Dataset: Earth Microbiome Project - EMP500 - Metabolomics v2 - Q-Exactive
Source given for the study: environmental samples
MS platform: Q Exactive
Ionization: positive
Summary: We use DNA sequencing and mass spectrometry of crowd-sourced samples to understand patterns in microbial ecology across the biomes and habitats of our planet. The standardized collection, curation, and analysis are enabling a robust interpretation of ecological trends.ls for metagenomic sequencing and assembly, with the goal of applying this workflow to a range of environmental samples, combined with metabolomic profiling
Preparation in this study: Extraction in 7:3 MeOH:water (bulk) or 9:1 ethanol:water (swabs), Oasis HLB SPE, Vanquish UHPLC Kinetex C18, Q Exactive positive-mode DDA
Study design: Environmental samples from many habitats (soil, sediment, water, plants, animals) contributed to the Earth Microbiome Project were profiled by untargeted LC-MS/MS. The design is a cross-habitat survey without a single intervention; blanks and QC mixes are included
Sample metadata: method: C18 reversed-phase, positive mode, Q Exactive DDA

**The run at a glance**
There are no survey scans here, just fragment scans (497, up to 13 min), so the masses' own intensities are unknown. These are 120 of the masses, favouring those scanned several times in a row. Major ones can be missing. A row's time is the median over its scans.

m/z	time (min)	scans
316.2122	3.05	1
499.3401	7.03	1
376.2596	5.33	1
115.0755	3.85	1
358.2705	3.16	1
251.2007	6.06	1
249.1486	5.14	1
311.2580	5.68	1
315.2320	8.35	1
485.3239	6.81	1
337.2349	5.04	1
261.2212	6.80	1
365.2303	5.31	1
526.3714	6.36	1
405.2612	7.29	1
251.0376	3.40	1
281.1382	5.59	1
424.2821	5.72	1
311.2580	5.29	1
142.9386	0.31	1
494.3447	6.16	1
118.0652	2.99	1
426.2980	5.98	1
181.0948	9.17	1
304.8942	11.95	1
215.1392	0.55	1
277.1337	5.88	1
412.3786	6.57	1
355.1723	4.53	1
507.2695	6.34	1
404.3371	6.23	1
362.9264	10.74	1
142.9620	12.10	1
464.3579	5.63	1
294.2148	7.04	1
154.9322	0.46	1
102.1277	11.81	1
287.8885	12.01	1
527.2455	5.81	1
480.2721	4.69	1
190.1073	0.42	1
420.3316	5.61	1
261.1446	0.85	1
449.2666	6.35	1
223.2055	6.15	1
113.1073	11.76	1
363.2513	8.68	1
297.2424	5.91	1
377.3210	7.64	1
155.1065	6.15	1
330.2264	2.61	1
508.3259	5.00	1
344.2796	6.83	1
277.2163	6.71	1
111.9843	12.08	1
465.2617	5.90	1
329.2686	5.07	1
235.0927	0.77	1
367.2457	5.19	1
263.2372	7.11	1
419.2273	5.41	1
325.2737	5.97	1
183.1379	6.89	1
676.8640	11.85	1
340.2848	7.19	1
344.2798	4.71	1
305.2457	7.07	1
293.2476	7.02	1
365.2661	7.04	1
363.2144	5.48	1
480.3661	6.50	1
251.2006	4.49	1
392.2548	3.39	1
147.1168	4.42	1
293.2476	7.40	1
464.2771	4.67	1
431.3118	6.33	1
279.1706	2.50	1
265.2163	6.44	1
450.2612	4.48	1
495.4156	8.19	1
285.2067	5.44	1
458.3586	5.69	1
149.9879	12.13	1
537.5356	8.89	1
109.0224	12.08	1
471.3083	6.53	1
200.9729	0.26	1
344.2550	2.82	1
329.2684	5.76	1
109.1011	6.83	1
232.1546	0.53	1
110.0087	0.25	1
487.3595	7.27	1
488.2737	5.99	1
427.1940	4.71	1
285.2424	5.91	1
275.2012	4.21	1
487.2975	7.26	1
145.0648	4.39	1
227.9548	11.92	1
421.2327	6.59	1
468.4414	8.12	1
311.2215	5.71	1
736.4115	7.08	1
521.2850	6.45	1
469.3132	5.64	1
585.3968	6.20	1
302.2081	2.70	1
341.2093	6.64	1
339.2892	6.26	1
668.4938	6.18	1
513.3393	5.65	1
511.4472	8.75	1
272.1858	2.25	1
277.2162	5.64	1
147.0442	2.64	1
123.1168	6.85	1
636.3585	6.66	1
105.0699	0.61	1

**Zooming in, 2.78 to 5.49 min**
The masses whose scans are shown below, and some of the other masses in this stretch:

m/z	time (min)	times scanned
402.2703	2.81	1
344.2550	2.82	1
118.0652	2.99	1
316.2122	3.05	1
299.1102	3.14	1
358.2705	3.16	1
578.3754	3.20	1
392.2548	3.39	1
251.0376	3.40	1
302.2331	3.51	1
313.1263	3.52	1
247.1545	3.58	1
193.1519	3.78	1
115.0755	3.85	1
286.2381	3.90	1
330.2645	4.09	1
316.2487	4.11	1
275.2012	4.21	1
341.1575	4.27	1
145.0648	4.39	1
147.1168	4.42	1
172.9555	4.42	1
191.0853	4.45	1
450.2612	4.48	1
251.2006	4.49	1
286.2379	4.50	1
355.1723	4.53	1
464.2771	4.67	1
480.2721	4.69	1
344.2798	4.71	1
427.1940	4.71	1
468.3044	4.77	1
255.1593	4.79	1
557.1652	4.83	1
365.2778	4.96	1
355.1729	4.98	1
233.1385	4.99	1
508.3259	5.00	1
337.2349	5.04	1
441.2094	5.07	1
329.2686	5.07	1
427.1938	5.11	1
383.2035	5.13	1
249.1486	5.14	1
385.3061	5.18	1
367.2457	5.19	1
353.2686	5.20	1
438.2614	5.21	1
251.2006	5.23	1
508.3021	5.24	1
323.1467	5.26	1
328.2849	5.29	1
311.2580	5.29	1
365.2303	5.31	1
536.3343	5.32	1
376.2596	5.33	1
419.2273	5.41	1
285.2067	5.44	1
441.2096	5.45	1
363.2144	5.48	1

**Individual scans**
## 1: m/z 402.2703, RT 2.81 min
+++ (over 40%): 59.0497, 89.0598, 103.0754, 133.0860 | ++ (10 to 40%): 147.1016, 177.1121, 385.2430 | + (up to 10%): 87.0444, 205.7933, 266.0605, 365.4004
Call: [M+NH4]+ of C17H36O9; best candidate, uncertain: COCCOCCOCCOCCOCCOCCOCCOCCO.
Fragment ions:
m/z 59.0497 C3H7O+
m/z 89.0598 C4H9O2+
m/z 103.0754 C5H11O2+
m/z 133.0860 C6H13O3+
m/z 147.1016 C7H15O3+
m/z 177.1121 C8H17O4+
m/z 385.2430 C17H37O9+
Structure candidates for C17H36O9 [M+NH4]+, most likely first:
COCCOCCOCCOCCOCCOCCOCCOCCO, p=0.70
other, p=0.30

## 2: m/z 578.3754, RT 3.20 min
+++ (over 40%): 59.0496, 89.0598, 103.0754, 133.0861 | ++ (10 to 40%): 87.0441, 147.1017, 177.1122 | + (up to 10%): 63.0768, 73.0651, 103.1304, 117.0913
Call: Likely COCCOCCOCCOCCOCCOCCOCCOCCOCCOCCOCCOCCO (C25H52O13, [M+NH4]+). Class: Organooxygen compounds.
Fragment ions:
m/z 59.0496 C3H7O+
m/z 73.0651 C4H9O+
m/z 87.0441 C4H7O2+
m/z 89.0598 C4H9O2+
m/z 103.0754 C5H11O2+ (piece *CCOCCOC)
m/z 117.0913 C6H13O2+
m/z 133.0861 C6H13O3+
m/z 147.1017 C7H15O3+ (piece *CCOCCOCCOC)
m/z 177.1122 C8H17O4+
Structure candidates for C25H52O13 [M+NH4]+, most likely first:
COCCOCCOCCOCCOCCOCCOCCOCCOCCOCCOCCOCCO, p=0.73
other, p=0.27

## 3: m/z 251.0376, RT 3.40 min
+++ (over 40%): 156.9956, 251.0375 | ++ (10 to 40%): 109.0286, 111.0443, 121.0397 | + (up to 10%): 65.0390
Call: Putatively Bisphenol S (C12H10O4S, [M+H]+): O=S(=O)(c1ccc(O)cc1)c1ccc(O)cc1.
Fragment ions:
m/z 65.0390 C5H5+
m/z 109.0286 C6H5O2+
m/z 111.0443 C6H7O2+
m/z 156.9956 C6H5O3S+ (piece *S(=O)(=O)c1ccc(O)cc1)
m/z 251.0375 precursor

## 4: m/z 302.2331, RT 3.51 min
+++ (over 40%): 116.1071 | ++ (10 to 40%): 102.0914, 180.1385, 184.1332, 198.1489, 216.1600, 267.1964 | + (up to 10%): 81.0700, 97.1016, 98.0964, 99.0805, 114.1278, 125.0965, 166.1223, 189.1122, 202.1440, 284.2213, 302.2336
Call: The ion is C16H32NO4+.
Fragment ions:
m/z 81.0700 C6H9+
m/z 98.0964 C6H12N+
m/z 99.0805 C6H11O+
m/z 102.0914 C5H12NO+
m/z 114.1278 C7H16N+
m/z 116.1071 C6H14NO+
m/z 125.0965 C8H13O+
m/z 184.1332 C10H18NO2+
m/z 198.1489 C11H20NO2+
m/z 202.1440 C10H20NO3+
m/z 216.1600 C11H22NO3+
m/z 267.1964 C16H27O3+
m/z 284.2213 C16H30NO3+
m/z 302.2336 precursor

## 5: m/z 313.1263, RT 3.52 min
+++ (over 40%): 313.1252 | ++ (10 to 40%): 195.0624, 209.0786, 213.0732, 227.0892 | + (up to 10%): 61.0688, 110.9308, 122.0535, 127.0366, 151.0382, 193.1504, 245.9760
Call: Likely formula C13H22O7 ([M+Na]+, ion C13H22NaO7+).
Fragment ions:
m/z 127.0366 C4H8NaO3+
m/z 151.0382 C8H7O3+
m/z 195.0624 C8H12NaO4+
m/z 209.0786 C9H14NaO4+
m/z 213.0732 C8H14NaO5+
m/z 227.0892 C9H16NaO5+
m/z 313.1252 precursor
Structure candidates for C13H22O7 [M+Na]+, most likely first:
COC(=O)CC(C)OC(=O)CC(C)OC(=O)CC(C)O, p=0.13
other, p=0.87

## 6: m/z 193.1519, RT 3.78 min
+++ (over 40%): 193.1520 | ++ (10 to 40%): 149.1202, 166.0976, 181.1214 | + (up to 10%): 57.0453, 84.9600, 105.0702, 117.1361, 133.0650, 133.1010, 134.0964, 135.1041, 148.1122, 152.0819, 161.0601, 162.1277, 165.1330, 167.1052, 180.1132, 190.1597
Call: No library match. Formula: undetermined.

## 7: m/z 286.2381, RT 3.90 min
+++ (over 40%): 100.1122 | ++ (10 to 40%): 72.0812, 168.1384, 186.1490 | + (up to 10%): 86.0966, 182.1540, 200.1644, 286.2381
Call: The ion is C16H32NO3+.
Fragment ions:
m/z 72.0812 C4H10N+
m/z 86.0966 C5H12N+
m/z 100.1122 C6H14N+
m/z 168.1384 C10H18NO+
m/z 182.1540 C11H20NO+
m/z 186.1490 C10H20NO2+
m/z 200.1644 C11H22NO2+
m/z 286.2381 precursor

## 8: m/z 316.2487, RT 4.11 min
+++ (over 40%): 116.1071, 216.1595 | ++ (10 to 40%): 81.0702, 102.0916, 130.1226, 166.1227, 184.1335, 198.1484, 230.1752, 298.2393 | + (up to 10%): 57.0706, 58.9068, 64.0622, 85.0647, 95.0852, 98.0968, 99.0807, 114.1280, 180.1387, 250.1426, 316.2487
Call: Best ion formula, uncertain: C17H34NO4+.
Fragment ions:
m/z 57.0706 C4H9+
m/z 81.0702 C6H9+
m/z 85.0647 C5H9O+
m/z 95.0852 C7H11+
m/z 98.0968 C6H12N+
m/z 99.0807 C6H11O+
m/z 102.0916 C5H12NO+
m/z 114.1280 C7H16N+
m/z 116.1071 C6H14NO+
m/z 130.1226 C7H16NO+
m/z 166.1227 C10H16NO+
m/z 184.1335 C10H18NO2+
m/z 198.1484 C11H20NO2+
m/z 216.1595 C11H22NO3+
m/z 230.1752 C12H24NO3+
m/z 316.2487 precursor

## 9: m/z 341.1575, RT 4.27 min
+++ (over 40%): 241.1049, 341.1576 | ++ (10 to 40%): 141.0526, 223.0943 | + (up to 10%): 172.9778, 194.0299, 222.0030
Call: Likely formula C15H26O7 ([M+Na]+, ion C15H26NaO7+).
Fragment ions:
m/z 141.0526 C5H10NaO3+
m/z 223.0943 C10H16NaO4+
m/z 241.1049 C10H18NaO5+
m/z 341.1576 precursor

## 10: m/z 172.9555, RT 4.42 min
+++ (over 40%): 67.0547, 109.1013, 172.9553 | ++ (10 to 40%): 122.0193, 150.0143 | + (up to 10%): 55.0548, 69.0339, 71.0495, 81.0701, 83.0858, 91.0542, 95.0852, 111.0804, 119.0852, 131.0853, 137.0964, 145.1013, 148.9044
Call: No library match. Formula: undetermined.

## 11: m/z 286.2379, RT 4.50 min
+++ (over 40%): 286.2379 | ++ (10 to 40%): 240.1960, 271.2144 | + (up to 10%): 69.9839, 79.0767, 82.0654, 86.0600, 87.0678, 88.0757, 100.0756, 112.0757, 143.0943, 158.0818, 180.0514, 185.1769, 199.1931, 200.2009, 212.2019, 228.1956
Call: Best ion formula, uncertain: C16H32NO3+.
Fragment ions:
m/z 82.0654 C5H8N+
m/z 86.0600 C4H8NO+
m/z 88.0757 C4H10NO+
m/z 100.0756 C5H10NO+
m/z 112.0757 C6H10NO+
m/z 158.0818 C7H12NO3+
m/z 200.2009 C12H26NO+
m/z 212.2019 C13H26NO+
m/z 228.1956 C13H26NO2+
m/z 240.1960 C14H26NO2+
m/z 286.2379 precursor

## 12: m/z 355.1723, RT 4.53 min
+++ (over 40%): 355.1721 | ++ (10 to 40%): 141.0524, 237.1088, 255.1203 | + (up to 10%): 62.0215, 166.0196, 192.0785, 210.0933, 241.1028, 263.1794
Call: Likely formula C16H28O7 ([M+Na]+, ion C16H28NaO7+).
Fragment ions:
m/z 141.0524 C5H10NaO3+
m/z 192.0785 C11H12O3+•
m/z 255.1203 C11H20NaO5+
m/z 355.1721 precursor
Structure candidates for C16H28O7 [M+Na]+, most likely first:
COC(=O)C(OC(=O)C(OC(=O)C(O)C(C)C)C(C)C)C(C)C, p=0.06
CCCCC(O)C(=O)OC(=O)C(CCC)OC(=O)C(O)C(C)C, p=0.04
other, p=0.90

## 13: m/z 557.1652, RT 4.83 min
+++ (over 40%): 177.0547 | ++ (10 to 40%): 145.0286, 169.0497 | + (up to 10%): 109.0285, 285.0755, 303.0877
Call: The ion is C28H29O12+.
Fragment ions:
m/z 109.0285 C6H5O2+
m/z 145.0286 C9H5O2+
m/z 169.0497 C8H9O4+
m/z 177.0547 C10H9O3+

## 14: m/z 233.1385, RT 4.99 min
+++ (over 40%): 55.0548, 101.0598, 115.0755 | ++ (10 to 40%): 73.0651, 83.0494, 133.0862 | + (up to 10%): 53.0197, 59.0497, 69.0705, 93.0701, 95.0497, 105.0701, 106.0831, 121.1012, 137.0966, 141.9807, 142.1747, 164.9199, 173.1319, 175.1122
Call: Likely formula C11H20O5 ([M+H]+, ion C11H21O5+).
Fragment ions:
m/z 55.0548 C4H7+
m/z 59.0497 C3H7O+
m/z 69.0705 C5H9+
m/z 73.0651 C4H9O+
m/z 83.0494 C5H7O+
m/z 93.0701 C7H9+
m/z 95.0497 C6H7O+
m/z 101.0598 C5H9O2+
m/z 105.0701 C8H9+
m/z 115.0755 C6H11O2+
m/z 121.1012 C9H13+
m/z 133.0862 C6H13O3+
m/z 137.0966 C9H13O+

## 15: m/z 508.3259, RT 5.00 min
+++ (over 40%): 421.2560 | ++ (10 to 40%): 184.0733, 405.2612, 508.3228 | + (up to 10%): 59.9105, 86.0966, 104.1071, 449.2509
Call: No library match. Tentative formulas, best first: C26H47NNaO7+, score 0.10. Small ions: 104.1071 C5H14NO+, 86.0966 C5H12N+.

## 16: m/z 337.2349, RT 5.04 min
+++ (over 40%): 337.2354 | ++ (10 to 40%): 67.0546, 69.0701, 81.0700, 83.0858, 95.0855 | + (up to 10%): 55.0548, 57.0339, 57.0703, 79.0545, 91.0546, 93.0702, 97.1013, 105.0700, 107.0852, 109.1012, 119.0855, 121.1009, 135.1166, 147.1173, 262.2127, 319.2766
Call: Best ion formula, uncertain: C18H34NaO4+.
Fragment ions:
m/z 55.0548 C4H7+
m/z 57.0339 C3H5O+
m/z 57.0703 C4H9+
m/z 67.0546 C5H7+
m/z 69.0701 C5H9+
m/z 79.0545 C6H7+
m/z 81.0700 C6H9+
m/z 83.0858 C6H11+
m/z 91.0546 C7H7+
m/z 93.0702 C7H9+
m/z 95.0855 C7H11+
m/z 97.1013 C7H13+
m/z 105.0700 C8H9+
m/z 107.0852 C8H11+
m/z 109.1012 C8H13+
m/z 119.0855 C9H11+
m/z 121.1009 C9H13+
m/z 135.1166 C10H15+
m/z 147.1173 C11H15+
m/z 337.2354 precursor

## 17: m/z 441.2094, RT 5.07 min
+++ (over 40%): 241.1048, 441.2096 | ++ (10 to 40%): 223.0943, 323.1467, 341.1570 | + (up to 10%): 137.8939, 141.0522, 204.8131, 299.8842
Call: Likely formula C20H34O9 ([M+Na]+, ion C20H34NaO9+).
Fragment ions:
m/z 141.0522 C5H10NaO3+
m/z 223.0943 C10H16NaO4+
m/z 241.1048 C10H18NaO5+
m/z 323.1467 C15H24NaO6+
m/z 341.1570 C15H26NaO7+
m/z 441.2096 precursor

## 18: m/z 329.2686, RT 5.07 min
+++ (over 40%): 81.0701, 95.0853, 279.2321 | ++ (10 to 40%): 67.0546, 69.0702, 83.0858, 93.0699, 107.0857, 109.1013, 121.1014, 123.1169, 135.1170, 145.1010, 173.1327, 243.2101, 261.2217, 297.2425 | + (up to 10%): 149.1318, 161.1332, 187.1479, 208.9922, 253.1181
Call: Likely formula C19H36O4 ([M+H]+, ion C19H37O4+).
Fragment ions:
m/z 67.0546 C5H7+
m/z 69.0702 C5H9+
m/z 81.0701 C6H9+
m/z 83.0858 C6H11+
m/z 93.0699 C7H9+
m/z 95.0853 C7H11+
m/z 107.0857 C8H11+
m/z 109.1013 C8H13+
m/z 121.1014 C9H13+
m/z 123.1169 C9H15+
m/z 135.1170 C10H15+
m/z 145.1010 C11H13+
m/z 149.1318 C11H17+
m/z 161.1332 C12H17+
m/z 173.1327 C13H17+
m/z 243.2101 C18H27+
m/z 261.2217 C18H29O+
m/z 279.2321 C18H31O2+
m/z 297.2425 C18H33O3+

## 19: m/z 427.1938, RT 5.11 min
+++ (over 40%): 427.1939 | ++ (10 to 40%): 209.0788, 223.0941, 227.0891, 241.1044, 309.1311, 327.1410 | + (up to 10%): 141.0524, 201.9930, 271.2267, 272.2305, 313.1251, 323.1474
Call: Likely formula C19H32O9 ([M+Na]+, ion C19H32NaO9+).
Fragment ions:
m/z 141.0524 C5H10NaO3+
m/z 209.0788 C9H14NaO4+
m/z 223.0941 C10H16NaO4+
m/z 227.0891 C9H16NaO5+
m/z 241.1044 C10H18NaO5+
m/z 271.2267 C16H31O3+
m/z 309.1311 C14H22NaO6+
m/z 313.1251 C13H22NaO7+
m/z 323.1474 C15H24NaO6+
m/z 327.1410 C14H24NaO7+
m/z 427.1939 precursor

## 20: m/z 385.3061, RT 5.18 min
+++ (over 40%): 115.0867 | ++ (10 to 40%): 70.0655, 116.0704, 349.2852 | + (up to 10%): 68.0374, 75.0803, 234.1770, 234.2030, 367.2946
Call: Likely formula C21H40N2O4 ([M+H]+, ion C21H41N2O4+).
Fragment ions:
m/z 70.0655 C4H8N+
m/z 75.0803 C4H11O+
m/z 115.0867 C5H11N2O+
m/z 116.0704 C5H10NO2+
m/z 349.2852 C21H37N2O2+

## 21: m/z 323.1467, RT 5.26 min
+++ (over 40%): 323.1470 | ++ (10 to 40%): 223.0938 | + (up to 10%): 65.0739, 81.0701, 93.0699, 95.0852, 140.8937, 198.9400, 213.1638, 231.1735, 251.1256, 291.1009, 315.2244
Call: The ion is C15H24NaO6+.
Fragment ions:
m/z 81.0701 C6H9+
m/z 93.0699 C7H9+
m/z 95.0852 C7H11+
m/z 223.0938 C10H16NaO4+
m/z 251.1256 C12H20NaO4+
m/z 323.1470 precursor

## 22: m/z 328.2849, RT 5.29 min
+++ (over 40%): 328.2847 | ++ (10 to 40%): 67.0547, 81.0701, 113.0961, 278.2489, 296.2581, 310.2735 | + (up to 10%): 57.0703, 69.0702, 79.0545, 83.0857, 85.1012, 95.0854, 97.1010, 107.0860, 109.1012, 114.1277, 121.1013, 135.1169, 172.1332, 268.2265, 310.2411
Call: The ion is C19H38NO3+.
Fragment ions:
m/z 57.0703 C4H9+
m/z 67.0547 C5H7+
m/z 69.0702 C5H9+
m/z 79.0545 C6H7+
m/z 81.0701 C6H9+
m/z 83.0857 C6H11+
m/z 85.1012 C6H13+
m/z 95.0854 C7H11+
m/z 97.1010 C7H13+
m/z 107.0860 C8H11+
m/z 109.1012 C8H13+
m/z 113.0961 C7H13O+
m/z 114.1277 C7H16N+
m/z 121.1013 C9H13+
m/z 135.1169 C10H15+
m/z 172.1332 C9H18NO2+
m/z 268.2265 C16H30NO2+
m/z 278.2489 C18H32NO+
m/z 296.2581 C18H34NO2+
m/z 310.2735 C19H36NO2+
m/z 328.2847 precursor
Structure candidates for C19H37NO3 [M+H]+, most likely first:
methyl 12-(5-hydroxy-6-methylpiperidin-2-yl)dodecanoate, COC(=O)CCCCCCCCCCCC1CCC(O)C(C)N1, p=0.08
CCCCCCC(O)CC1NC1CCCCCCCC(=O)OC, p=0.03
other, p=0.89

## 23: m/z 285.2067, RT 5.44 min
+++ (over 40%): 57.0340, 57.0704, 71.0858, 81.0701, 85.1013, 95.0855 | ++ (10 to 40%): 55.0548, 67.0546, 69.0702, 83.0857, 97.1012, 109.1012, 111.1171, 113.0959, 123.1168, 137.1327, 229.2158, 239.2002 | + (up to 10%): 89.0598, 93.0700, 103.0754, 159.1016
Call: The ion is C16H29O4+.
Fragment ions:
m/z 55.0548 C4H7+
m/z 57.0340 C3H5O+
m/z 57.0704 C4H9+
m/z 67.0546 C5H7+
m/z 69.0702 C5H9+
m/z 71.0858 C5H11+
m/z 81.0701 C6H9+
m/z 83.0857 C6H11+
m/z 85.1013 C6H13+
m/z 93.0700 C7H9+
m/z 95.0855 C7H11+
m/z 97.1012 C7H13+
m/z 103.0754 C5H11O2+
m/z 109.1012 C8H13+
m/z 111.1171 C8H15+
m/z 113.0959 C7H13O+
m/z 123.1168 C9H15+
m/z 137.1327 C10H17+
m/z 159.1016 C8H15O3+
m/z 229.2158 C14H29O2+
m/z 239.2002 C15H27O2+

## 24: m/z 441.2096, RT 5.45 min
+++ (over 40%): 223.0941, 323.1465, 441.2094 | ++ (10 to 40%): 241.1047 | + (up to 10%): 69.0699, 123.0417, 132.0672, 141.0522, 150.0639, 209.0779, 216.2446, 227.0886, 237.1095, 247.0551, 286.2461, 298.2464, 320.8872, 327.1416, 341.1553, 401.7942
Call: Likely formula C20H34O9 ([M+Na]+, ion C20H34NaO9+).
Fragment ions:
m/z 141.0522 C5H10NaO3+
m/z 209.0779 C9H14NaO4+
m/z 223.0941 C10H16NaO4+
m/z 227.0886 C9H16NaO5+
m/z 237.1095 C11H18NaO4+
m/z 241.1047 C10H18NaO5+
m/z 323.1465 C15H24NaO6+
m/z 327.1416 C14H24NaO7+
m/z 441.2094 precursor

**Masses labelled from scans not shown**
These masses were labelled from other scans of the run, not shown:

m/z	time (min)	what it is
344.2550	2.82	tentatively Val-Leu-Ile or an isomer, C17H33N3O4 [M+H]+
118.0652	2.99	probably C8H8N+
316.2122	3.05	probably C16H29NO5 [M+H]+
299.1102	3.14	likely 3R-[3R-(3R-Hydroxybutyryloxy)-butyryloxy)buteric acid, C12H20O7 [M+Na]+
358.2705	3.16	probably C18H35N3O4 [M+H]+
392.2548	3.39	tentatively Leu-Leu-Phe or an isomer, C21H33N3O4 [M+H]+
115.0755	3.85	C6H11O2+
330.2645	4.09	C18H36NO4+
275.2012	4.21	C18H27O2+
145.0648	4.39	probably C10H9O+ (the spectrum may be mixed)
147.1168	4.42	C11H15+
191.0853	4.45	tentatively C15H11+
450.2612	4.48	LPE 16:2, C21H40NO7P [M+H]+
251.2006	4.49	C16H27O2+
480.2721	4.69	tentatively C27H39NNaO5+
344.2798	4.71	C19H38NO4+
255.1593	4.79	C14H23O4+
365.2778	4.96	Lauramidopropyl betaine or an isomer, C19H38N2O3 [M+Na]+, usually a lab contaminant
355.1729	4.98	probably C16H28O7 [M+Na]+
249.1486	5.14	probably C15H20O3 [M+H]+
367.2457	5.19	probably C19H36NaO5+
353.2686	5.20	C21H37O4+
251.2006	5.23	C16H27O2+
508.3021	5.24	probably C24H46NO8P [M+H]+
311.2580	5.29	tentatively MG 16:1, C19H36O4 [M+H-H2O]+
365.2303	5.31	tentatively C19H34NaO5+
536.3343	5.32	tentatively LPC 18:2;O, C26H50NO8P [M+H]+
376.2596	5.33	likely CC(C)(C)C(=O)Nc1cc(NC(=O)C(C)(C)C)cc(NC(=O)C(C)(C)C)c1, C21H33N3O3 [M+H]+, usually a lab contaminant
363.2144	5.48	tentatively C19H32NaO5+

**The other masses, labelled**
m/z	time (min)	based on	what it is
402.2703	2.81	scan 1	tentatively COCCOCCOCCOCCOCCOCCOCCOCCO, C17H36O9 [M+NH4]+, usually a lab contaminant
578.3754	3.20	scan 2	likely COCCOCCOCCOCCOCCOCCOCCOCCOCCOCCOCCOCCO, C25H52O13 [M+NH4]+, usually a lab contaminant
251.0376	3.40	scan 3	putatively Bisphenol S, C12H10O4S [M+H]+, usually a lab contaminant
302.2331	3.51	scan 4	C16H32NO4+
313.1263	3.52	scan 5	probably C13H22O7 [M+Na]+
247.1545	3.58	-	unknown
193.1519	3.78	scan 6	unknown
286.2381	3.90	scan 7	C16H32NO3+
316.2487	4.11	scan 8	tentatively C17H34NO4+
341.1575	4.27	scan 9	probably C15H26O7 [M+Na]+
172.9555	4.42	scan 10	unknown
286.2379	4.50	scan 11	tentatively C16H32NO3+
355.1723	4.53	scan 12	probably C16H28O7 [M+Na]+
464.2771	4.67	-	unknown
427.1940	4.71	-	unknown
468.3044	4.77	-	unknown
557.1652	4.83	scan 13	C28H29O12+
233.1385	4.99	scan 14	probably C11H20O5 [M+H]+
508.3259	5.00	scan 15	unknown
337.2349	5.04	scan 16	tentatively C18H34NaO4+
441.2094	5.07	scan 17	probably C20H34O9 [M+Na]+
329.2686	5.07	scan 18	probably C19H36O4 [M+H]+
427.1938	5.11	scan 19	probably C19H32O9 [M+Na]+
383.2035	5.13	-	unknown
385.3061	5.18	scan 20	probably C21H40N2O4 [M+H]+
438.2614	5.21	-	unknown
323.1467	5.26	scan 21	C15H24NaO6+
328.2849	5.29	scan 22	C19H38NO3+
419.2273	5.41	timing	probably [M+H]+ of the molecule that gives 441.2096 (C20H34O9)
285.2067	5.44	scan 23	C16H29O4+
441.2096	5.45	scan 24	probably C20H34O9 [M+Na]+

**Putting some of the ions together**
- At 5.45 min, 2 masses probably come from one molecule, C20H34O9: 441.2096 [M+Na]+ and 419.2273 [M+H]+.